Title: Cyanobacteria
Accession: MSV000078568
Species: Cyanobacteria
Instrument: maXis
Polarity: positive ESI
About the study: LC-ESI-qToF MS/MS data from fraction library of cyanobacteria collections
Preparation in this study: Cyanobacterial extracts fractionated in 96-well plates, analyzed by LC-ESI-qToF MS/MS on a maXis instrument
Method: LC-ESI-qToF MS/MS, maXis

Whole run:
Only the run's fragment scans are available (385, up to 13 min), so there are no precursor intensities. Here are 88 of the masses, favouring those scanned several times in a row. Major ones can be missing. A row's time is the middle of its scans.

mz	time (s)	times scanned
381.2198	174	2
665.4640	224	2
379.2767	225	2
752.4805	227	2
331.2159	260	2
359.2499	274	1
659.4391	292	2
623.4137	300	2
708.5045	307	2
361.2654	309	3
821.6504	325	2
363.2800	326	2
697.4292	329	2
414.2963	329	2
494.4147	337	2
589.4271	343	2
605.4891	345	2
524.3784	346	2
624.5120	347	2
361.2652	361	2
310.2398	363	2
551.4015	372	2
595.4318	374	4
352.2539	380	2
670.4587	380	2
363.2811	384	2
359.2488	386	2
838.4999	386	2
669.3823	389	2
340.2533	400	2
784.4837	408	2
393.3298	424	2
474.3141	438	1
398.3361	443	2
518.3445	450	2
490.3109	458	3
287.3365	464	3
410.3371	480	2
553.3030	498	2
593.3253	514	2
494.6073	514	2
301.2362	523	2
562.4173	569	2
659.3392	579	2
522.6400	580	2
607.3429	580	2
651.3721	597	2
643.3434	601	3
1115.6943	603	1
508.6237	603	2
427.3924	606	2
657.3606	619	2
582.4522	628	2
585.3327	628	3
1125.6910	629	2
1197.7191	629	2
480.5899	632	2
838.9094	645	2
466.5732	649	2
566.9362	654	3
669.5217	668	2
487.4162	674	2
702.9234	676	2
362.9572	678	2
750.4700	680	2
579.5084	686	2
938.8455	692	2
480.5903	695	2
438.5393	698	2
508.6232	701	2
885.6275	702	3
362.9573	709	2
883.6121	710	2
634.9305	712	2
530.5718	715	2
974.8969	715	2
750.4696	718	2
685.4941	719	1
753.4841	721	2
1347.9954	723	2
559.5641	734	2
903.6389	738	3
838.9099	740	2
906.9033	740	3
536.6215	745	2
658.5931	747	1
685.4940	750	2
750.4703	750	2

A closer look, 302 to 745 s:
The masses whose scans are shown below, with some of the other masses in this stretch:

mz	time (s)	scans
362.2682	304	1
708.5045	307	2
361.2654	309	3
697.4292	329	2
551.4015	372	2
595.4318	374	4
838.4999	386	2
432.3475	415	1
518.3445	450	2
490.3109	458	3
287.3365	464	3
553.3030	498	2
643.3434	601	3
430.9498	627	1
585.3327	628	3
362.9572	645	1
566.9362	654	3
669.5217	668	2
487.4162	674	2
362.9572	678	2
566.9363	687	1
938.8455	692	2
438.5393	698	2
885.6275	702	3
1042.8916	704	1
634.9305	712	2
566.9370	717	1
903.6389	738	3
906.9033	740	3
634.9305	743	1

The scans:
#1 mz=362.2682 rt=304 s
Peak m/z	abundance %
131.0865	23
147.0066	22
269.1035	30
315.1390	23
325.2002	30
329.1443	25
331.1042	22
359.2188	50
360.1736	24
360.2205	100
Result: Best ion formula, uncertain: C22H36NO3+.

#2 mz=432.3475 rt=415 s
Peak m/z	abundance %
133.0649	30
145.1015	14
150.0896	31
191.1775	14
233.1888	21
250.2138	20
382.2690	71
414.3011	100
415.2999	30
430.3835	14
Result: Best ion formula, uncertain: C27H46NO3+. Some main peaks are unassigned, so the spectrum may be mixed.

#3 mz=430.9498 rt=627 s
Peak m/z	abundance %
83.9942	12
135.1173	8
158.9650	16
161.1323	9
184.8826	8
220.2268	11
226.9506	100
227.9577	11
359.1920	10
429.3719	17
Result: Likely inorganic or metal-containing ion. A better scan would help confirm this. (p = 0.73)

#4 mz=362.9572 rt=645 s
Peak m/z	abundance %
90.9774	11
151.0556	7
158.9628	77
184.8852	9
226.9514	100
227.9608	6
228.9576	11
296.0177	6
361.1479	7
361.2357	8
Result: Likely inorganic or metal-containing ion. (p = 0.80)

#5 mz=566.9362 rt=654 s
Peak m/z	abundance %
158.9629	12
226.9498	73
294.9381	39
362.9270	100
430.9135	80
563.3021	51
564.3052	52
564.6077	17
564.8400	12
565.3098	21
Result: Likely inorganic or metal-containing ion. A better scan would help confirm this. (p = 0.72)

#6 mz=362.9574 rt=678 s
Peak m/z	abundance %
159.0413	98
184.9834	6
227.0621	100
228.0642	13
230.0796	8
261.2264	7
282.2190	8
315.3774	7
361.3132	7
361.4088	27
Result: Likely inorganic or metal-containing ion. A better scan would help confirm this. (p = 0.64)

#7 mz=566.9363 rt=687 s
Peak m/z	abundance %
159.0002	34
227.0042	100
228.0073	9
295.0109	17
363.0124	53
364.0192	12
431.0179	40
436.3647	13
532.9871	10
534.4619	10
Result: Likely inorganic or metal-containing ion. A better scan would help confirm this. (p = 0.66)

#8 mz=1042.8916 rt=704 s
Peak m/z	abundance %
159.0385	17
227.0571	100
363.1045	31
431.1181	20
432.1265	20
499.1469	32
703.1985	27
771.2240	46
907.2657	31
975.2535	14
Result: Best ion formula, uncertain: C63H121NNaO8+. This ion alone may not settle the call.

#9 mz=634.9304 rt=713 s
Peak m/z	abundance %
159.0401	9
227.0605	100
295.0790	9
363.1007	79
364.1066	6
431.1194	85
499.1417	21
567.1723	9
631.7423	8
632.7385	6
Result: Likely inorganic or metal-containing ion. A better scan would help confirm this. (p = 0.78)

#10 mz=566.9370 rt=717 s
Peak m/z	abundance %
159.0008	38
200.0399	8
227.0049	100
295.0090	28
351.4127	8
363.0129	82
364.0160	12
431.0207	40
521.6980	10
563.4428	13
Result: Likely inorganic or metal-containing ion. A better scan would help confirm this. (p = 0.68)

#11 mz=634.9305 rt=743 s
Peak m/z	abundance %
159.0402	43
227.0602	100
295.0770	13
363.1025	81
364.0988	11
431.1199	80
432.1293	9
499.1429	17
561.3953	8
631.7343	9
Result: Likely inorganic or metal-containing ion. A better scan would help confirm this. (p = 0.78)

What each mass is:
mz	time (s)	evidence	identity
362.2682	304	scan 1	tentatively C22H36NO3+
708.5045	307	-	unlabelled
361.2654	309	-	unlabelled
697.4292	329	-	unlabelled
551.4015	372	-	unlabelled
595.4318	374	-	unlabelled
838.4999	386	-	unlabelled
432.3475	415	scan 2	tentatively C27H46NO3+ (the spectrum may be mixed)
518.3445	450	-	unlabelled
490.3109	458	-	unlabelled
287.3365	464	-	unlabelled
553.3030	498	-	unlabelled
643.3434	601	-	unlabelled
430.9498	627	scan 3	probably an inorganic or metal-containing ion
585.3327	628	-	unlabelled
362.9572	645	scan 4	probably an inorganic or metal-containing ion
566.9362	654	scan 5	probably an inorganic or metal-containing ion
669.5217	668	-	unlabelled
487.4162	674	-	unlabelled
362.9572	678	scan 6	probably an inorganic or metal-containing ion
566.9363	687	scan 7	probably an inorganic or metal-containing ion
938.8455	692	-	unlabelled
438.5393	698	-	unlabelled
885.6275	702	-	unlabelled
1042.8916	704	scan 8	tentatively C63H121NNaO8+
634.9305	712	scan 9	probably an inorganic or metal-containing ion
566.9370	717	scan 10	probably an inorganic or metal-containing ion
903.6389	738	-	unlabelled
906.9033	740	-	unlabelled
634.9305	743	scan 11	probably an inorganic or metal-containing ion